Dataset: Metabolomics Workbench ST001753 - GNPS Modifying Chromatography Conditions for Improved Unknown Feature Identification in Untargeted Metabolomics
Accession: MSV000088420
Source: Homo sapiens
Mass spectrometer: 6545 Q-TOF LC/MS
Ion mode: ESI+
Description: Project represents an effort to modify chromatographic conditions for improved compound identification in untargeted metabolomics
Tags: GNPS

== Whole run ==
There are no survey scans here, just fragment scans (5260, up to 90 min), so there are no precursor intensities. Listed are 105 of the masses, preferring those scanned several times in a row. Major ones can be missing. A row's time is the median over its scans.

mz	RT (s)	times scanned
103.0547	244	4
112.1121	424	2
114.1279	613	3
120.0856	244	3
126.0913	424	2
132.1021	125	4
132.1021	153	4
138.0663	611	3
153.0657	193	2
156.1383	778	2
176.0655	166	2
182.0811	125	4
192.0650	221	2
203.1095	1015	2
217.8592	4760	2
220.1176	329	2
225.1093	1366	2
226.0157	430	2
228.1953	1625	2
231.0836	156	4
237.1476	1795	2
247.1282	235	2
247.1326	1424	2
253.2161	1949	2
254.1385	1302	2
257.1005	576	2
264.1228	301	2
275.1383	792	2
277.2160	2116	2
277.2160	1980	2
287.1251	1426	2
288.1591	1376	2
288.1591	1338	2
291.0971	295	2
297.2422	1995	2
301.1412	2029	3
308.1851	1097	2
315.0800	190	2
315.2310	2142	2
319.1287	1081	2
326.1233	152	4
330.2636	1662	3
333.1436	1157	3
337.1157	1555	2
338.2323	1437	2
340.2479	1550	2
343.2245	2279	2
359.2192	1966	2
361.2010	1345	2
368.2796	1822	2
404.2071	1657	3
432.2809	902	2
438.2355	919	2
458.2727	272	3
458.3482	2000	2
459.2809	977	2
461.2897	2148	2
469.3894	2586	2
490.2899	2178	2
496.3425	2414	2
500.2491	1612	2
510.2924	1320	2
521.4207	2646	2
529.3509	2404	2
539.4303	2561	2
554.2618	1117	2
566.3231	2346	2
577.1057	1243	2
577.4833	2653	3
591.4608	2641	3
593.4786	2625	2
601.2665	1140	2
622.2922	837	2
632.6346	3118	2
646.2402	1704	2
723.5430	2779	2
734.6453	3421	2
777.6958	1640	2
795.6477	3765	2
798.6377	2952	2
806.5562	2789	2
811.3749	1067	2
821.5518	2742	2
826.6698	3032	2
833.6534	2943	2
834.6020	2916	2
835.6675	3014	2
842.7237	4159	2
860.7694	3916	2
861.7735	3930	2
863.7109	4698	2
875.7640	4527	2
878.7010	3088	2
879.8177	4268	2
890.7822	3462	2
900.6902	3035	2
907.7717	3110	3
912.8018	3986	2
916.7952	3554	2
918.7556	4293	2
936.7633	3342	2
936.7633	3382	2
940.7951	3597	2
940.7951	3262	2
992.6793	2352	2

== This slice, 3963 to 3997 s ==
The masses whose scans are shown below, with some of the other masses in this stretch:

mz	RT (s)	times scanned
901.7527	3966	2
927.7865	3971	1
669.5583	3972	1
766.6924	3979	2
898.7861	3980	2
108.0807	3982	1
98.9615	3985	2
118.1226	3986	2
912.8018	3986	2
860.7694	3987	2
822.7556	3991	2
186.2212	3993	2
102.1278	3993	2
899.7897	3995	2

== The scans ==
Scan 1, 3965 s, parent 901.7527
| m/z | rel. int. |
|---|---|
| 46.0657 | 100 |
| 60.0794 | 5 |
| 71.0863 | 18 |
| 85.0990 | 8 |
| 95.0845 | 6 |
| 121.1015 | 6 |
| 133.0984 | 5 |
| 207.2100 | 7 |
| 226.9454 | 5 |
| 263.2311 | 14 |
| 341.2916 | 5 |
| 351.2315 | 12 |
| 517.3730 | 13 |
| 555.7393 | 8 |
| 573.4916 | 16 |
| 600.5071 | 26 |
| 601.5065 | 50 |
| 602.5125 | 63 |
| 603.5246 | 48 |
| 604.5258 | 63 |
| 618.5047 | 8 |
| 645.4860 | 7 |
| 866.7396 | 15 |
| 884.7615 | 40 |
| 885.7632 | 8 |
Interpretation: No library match. Formula: undetermined. Fragments with one fitting formula: 121.1015 C9H13+, 95.0845 C7H11+, 46.0657 C2H8N+.

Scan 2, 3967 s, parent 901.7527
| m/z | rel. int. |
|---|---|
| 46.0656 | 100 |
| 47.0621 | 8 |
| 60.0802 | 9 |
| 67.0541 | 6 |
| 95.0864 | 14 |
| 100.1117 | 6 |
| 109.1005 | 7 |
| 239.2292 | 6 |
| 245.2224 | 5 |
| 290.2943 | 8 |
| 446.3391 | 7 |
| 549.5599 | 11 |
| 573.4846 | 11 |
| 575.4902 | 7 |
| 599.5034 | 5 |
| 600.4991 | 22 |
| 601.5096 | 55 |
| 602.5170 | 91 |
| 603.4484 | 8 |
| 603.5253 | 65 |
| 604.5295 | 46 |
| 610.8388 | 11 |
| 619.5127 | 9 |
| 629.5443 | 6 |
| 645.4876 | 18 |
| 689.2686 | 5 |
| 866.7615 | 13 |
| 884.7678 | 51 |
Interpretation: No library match. Formula: undetermined. Fragments with one fitting formula: 109.1005 C8H13+, 100.1117 C6H14N+, 67.0541 C5H7+, 60.0802 C3H10N+, 46.0656 C2H8N+.

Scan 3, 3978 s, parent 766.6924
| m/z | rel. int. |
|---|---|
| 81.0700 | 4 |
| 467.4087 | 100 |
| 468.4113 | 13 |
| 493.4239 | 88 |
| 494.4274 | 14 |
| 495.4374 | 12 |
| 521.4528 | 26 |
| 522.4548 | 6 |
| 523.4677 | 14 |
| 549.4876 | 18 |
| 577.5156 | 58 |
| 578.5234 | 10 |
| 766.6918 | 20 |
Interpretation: Lipid: TG 44:1 (C47H88O6, [M+NH4]+). Sum composition; the individual chains are not resolved.
Peak formulas, by exact mass: 766.6918 C47H92NO6+ (precursor); 577.5156 C37H69O4+; 549.4876 C35H65O4+; 521.4528 C33H61O4+; 495.4374 C31H59O4+; 493.4239 C31H57O4+; 467.4087 C29H55O4+; 81.0700 C6H9+

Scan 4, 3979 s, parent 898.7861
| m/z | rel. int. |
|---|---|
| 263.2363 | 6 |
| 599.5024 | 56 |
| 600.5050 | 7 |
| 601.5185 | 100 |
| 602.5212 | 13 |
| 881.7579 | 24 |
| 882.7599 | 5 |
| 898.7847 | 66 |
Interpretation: [M+NH4]+ of TG 54:5, C57H100O6 (rule-based lipid annotation).
Peak formulas, by exact mass: 898.7847 C57H104NO6+ (precursor); 881.7579 C57H101O6+ (loss of NH3); 601.5185 C39H69O4+; 599.5024 C39H67O4+; 263.2363 C18H31O+

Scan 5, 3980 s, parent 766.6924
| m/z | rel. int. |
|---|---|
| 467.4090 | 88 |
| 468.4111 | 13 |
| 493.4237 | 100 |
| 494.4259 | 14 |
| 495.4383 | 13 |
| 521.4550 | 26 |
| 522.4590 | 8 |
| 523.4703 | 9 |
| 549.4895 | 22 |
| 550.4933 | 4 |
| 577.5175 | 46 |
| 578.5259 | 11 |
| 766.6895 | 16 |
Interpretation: Level 3: TG 44:1 | C47H88O6 | [M+NH4]+. Sum composition; the individual chains are not resolved.
Peak formulas, by exact mass: 766.6895 C47H92NO6+ (precursor); 577.5175 C37H69O4+; 523.4703 C33H63O4+; 521.4550 C33H61O4+; 495.4383 C31H59O4+; 493.4237 C31H57O4+; 467.4090 C29H55O4+

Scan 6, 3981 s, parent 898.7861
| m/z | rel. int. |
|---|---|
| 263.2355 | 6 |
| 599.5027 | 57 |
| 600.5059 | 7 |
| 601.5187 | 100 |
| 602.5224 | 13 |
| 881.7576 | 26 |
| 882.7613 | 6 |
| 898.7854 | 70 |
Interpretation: triacylglycerol; TG 54:5; C57H100O6; [M+NH4]+. Only the total of carbons and double bonds is known.
Peak formulas, by exact mass: 898.7854 C57H104NO6+ (precursor); 881.7576 C57H101O6+ (loss of NH3); 601.5187 C39H69O4+; 599.5027 C39H67O4+; 263.2355 C18H31O+

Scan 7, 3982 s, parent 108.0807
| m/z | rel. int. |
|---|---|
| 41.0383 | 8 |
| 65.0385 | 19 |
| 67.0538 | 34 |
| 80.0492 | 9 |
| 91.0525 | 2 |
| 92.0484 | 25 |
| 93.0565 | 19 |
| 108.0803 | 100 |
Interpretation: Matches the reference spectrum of 2,6-Dimethylpyridine. Formula C7H9N, ion [M+H]+, structure Cc1cccc(C)n1.
Peak formulas, by exact mass: 108.0803 C7H10N+ (precursor); 93.0565 C6H7N+•; 92.0484 C6H6N+ (loss of CH4); 80.0492 C5H6N+ (loss of C2H4); 67.0538 C5H7+ (loss of C2H3N); 65.0385 C5H5+ (loss of C2H5N); 41.0383 C3H5+ (loss of C4H5N)

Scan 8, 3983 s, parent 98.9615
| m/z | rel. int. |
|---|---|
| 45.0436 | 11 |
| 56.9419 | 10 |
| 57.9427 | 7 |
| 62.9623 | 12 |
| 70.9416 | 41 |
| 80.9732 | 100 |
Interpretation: Reads as inorganic or metal-containing ion. Confidence 0.80.

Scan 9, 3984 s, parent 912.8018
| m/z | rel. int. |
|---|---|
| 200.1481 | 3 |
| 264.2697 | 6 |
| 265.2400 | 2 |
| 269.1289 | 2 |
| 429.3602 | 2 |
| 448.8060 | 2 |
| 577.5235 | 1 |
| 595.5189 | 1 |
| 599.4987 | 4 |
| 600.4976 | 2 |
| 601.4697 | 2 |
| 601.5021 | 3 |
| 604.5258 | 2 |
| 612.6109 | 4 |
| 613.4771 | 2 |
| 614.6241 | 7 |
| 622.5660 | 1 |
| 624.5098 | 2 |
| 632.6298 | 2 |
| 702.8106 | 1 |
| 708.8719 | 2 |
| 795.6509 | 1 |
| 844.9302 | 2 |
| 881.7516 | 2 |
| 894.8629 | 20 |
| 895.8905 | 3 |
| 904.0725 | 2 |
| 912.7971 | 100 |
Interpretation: Best ion formula, uncertain: C58H106NO6+.

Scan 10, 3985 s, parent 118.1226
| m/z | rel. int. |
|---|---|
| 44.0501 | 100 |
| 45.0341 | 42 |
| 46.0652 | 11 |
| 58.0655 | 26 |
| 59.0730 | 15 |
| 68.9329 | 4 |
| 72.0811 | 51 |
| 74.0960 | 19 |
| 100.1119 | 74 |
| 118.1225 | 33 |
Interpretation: [M+H]+, C6H15NO, CCN(CC)CCO, N,N-Diethylethanolamine [level 2].
Peak formulas, by exact mass: 118.1225 C6H16NO+ (precursor); 100.1119 C6H14N+ (loss of H2O); 74.0960 C4H12N+ (loss of C2H4O); 72.0811 C4H10N+ (loss of C2H6O); 58.0655 C3H8N+ (loss of C3H8O); 46.0652 C2H8N+ (loss of C4H8O); 45.0341 C2H5O+ (loss of C4H11N); 44.0501 C2H6N+ (loss of C4H10O)

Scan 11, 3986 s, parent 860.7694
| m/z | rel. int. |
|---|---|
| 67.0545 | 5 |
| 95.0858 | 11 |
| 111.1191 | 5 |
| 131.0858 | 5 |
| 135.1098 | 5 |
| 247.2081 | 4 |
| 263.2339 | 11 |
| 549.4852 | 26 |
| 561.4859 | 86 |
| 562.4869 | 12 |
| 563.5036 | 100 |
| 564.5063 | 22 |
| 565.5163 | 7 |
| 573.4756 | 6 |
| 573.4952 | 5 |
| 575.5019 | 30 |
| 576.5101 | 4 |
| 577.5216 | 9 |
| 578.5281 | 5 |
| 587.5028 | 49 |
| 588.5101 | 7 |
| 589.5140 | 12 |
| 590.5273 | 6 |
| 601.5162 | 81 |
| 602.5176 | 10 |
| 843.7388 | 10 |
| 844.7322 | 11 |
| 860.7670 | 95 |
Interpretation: triacylglycerol; TG 51:3; C54H98O6; [M+NH4]+. Only the total of carbons and double bonds is known.
Peak formulas, by exact mass: 860.7670 C54H102NO6+ (precursor); 843.7388 C54H99O6+ (loss of NH3); 601.5162 C39H69O4+; 587.5028 C38H67O4+; 575.5019 C37H67O4+; 565.5163 C36H69O4+; 563.5036 C36H67O4+; 561.4859 C36H65O4+; 549.4852 C35H65O4+; 131.0858 C10H11+; 95.0858 C7H11+; 67.0545 C5H7+

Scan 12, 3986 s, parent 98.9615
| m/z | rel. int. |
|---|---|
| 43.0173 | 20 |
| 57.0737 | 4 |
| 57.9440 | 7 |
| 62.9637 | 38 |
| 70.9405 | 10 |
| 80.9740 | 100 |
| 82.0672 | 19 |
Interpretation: Reads as inorganic or metal-containing ion. Confidence 0.80.

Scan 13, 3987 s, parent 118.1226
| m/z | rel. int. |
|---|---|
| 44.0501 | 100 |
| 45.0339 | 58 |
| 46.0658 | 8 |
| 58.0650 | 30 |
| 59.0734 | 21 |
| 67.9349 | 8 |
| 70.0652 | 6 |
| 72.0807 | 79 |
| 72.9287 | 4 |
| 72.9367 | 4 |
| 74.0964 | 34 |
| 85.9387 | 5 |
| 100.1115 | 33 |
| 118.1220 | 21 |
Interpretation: Level 2: N,N-Diethylethanolamine | C6H15NO | [M+H]+ | C(C)N(CC)CCO.
Peak formulas, by exact mass: 118.1220 C6H16NO+ (precursor); 100.1115 C6H14N+ (loss of H2O); 74.0964 C4H12N+ (loss of C2H4O); 72.0807 C4H10N+ (loss of C2H6O); 70.0652 C4H8N+; 58.0650 C3H8N+ (loss of C3H8O); 46.0658 C2H8N+ (loss of C4H8O); 45.0339 C2H5O+ (loss of C4H11N); 44.0501 C2H6N+ (loss of C4H10O)

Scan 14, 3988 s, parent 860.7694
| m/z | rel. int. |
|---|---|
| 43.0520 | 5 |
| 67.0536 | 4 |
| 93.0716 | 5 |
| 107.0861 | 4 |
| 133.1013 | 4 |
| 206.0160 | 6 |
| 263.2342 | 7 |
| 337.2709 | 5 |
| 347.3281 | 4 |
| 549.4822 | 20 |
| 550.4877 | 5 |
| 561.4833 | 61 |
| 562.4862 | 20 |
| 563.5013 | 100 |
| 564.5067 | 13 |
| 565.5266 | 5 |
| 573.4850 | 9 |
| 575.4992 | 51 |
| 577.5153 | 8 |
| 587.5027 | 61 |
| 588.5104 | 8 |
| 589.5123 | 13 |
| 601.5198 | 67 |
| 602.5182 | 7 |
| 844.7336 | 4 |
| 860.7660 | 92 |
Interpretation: Lipid: TG 51:3 (C54H98O6, [M+NH4]+). Only the total of carbons and double bonds is known.
Peak formulas, by exact mass: 860.7660 C54H102NO6+ (precursor); 844.7336 C53H98NO6+ (loss of CH4); 601.5198 C39H69O4+; 587.5027 C38H67O4+; 577.5153 C37H69O4+; 575.4992 C37H67O4+; 573.4850 C37H65O4+; 563.5013 C36H67O4+; 133.1013 C10H13+; 107.0861 C8H11+; 67.0536 C5H7+

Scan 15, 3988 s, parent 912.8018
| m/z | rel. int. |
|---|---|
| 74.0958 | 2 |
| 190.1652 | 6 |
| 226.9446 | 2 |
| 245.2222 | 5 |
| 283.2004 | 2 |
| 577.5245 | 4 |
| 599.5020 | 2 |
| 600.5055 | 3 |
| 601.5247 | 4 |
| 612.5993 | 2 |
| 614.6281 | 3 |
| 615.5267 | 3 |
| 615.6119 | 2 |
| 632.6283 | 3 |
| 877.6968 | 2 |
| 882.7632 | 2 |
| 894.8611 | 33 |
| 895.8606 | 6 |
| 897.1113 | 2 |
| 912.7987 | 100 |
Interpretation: Best ion formula, uncertain: C58H106NO6+.

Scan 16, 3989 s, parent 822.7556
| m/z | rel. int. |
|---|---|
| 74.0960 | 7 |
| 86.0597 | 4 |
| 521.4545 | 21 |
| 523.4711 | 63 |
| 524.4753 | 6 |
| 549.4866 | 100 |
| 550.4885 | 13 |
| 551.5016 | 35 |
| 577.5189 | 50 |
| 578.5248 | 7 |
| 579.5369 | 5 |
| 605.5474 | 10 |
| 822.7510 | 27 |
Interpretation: triacylglycerol; TG 48:1; C51H96O6; [M+NH4]+.
Peak formulas, by exact mass: 822.7510 C51H100NO6+ (precursor); 605.5474 C39H73O4+; 577.5189 C37H69O4+; 551.5016 C35H67O4+; 549.4866 C35H65O4+; 523.4711 C33H63O4+; 521.4545 C33H61O4+; 86.0597 C4H8NO+; 74.0960 C4H12N+

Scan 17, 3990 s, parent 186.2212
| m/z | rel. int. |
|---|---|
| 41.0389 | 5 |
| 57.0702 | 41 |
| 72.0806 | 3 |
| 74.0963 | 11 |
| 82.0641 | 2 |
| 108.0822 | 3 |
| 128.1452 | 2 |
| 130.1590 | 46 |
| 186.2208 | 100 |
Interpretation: The ion is C12H28N+. Confidence 1.00. Likely class: Organonitrogen compounds.
Peak formulas, by exact mass: 186.2208 C12H28N+ (precursor); 130.1590 C8H20N+ (loss of C4H8); 74.0963 C4H12N+; 72.0806 C4H10N+; 57.0702 C4H9+; 41.0389 C3H5+

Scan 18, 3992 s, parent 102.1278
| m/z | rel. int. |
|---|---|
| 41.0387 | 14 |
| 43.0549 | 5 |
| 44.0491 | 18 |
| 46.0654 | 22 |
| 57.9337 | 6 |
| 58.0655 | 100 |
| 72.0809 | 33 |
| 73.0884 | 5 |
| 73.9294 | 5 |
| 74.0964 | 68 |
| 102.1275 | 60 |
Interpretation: Tentatively Triethylamine, CCN(CC)CC or a related isomer (C6H15N, [M+H]+). Confidence 0.50.
Peak formulas, by exact mass: 102.1275 C6H16N+ (precursor); 74.0964 C4H12N+ (loss of C2H4); 72.0809 C4H10N+ (loss of C2H6); 58.0655 C3H8N+ (loss of C3H8); 46.0654 C2H8N+ (loss of C4H8); 44.0491 C2H6N+ (loss of C4H10); 43.0549 C3H7+ (loss of C3H9N); 41.0387 C3H5+
Structure candidates for C6H15N [M+H]+, most likely first: Triethylamine, CCN(CC)CC 0.47; something else 0.53

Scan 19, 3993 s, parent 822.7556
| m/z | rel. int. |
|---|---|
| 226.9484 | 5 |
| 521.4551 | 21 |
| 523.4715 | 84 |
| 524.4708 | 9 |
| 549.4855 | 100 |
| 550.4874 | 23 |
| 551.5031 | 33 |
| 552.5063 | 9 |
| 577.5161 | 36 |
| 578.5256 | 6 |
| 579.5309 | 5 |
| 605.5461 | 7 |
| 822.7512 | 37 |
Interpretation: triacylglycerol; TG 48:1; C51H96O6; [M+NH4]+. Only the total of carbons and double bonds is known.
Peak formulas, by exact mass: 822.7512 C51H100NO6+ (precursor); 605.5461 C39H73O4+; 579.5309 C37H71O4+; 577.5161 C37H69O4+; 551.5031 C35H67O4+; 549.4855 C35H65O4+; 523.4715 C33H63O4+; 521.4551 C33H61O4+

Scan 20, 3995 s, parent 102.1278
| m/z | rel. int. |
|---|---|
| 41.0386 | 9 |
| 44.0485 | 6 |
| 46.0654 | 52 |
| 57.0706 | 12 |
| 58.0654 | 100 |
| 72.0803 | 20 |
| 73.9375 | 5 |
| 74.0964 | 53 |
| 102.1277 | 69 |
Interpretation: Tentatively Triethylamine, CCN(CC)CC or a related isomer (C6H15N, [M+H]+). Confidence 0.50.
Peak formulas, by exact mass: 102.1277 C6H16N+ (precursor); 74.0964 C4H12N+ (loss of C2H4); 72.0803 C4H10N+ (loss of C2H6); 58.0654 C3H8N+ (loss of C3H8); 57.0706 C4H9+ (loss of C2H7N); 46.0654 C2H8N+ (loss of C4H8); 44.0485 C2H6N+ (loss of C4H10); 41.0386 C3H5+
Structure candidates for C6H15N [M+H]+, most likely first: Triethylamine, CCN(CC)CC 0.48; something else 0.52

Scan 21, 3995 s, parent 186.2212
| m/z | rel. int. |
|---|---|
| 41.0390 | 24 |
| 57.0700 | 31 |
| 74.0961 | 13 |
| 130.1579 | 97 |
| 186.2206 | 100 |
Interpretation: Best ion formula, uncertain: C12H28N+. This spectrum alone may not be enough to confirm it. Confidence 0.84.
Peak formulas, by exact mass: 186.2206 C12H28N+ (precursor); 130.1579 C8H20N+ (loss of C4H8); 74.0961 C4H12N+; 57.0700 C4H9+; 41.0390 C3H5+

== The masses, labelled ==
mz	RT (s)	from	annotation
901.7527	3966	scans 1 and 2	unknown
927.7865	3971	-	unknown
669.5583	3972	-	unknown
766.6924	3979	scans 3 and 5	TG 44:1, C47H88O6 [M+NH4]+
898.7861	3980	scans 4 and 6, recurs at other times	TG 54:5, C57H100O6 [M+NH4]+ (perhaps background, or a peak's tail)
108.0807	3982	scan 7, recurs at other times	putatively 2,6-Dimethylpyridine, C7H9N [M+H]+, usually a lab contaminant (perhaps background, or a peak's tail)
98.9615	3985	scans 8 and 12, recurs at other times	probably an inorganic or metal-containing ion (perhaps background, or a peak's tail)
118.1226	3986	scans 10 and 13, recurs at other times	putatively N,N-Diethylethanolamine, C6H15NO [M+H]+, usually a lab contaminant (perhaps background, or a peak's tail)
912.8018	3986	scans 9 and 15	tentatively C58H106NO6+
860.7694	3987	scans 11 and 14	TG 51:3, C54H98O6 [M+NH4]+
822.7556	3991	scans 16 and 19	TG 48:1, C51H96O6 [M+NH4]+
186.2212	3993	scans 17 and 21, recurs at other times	C12H28N+ (perhaps background, or a peak's tail)
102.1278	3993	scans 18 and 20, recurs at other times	tentatively Triethylamine or an isomer, C6H15N [M+H]+, usually a lab contaminant (perhaps background, or a peak's tail)
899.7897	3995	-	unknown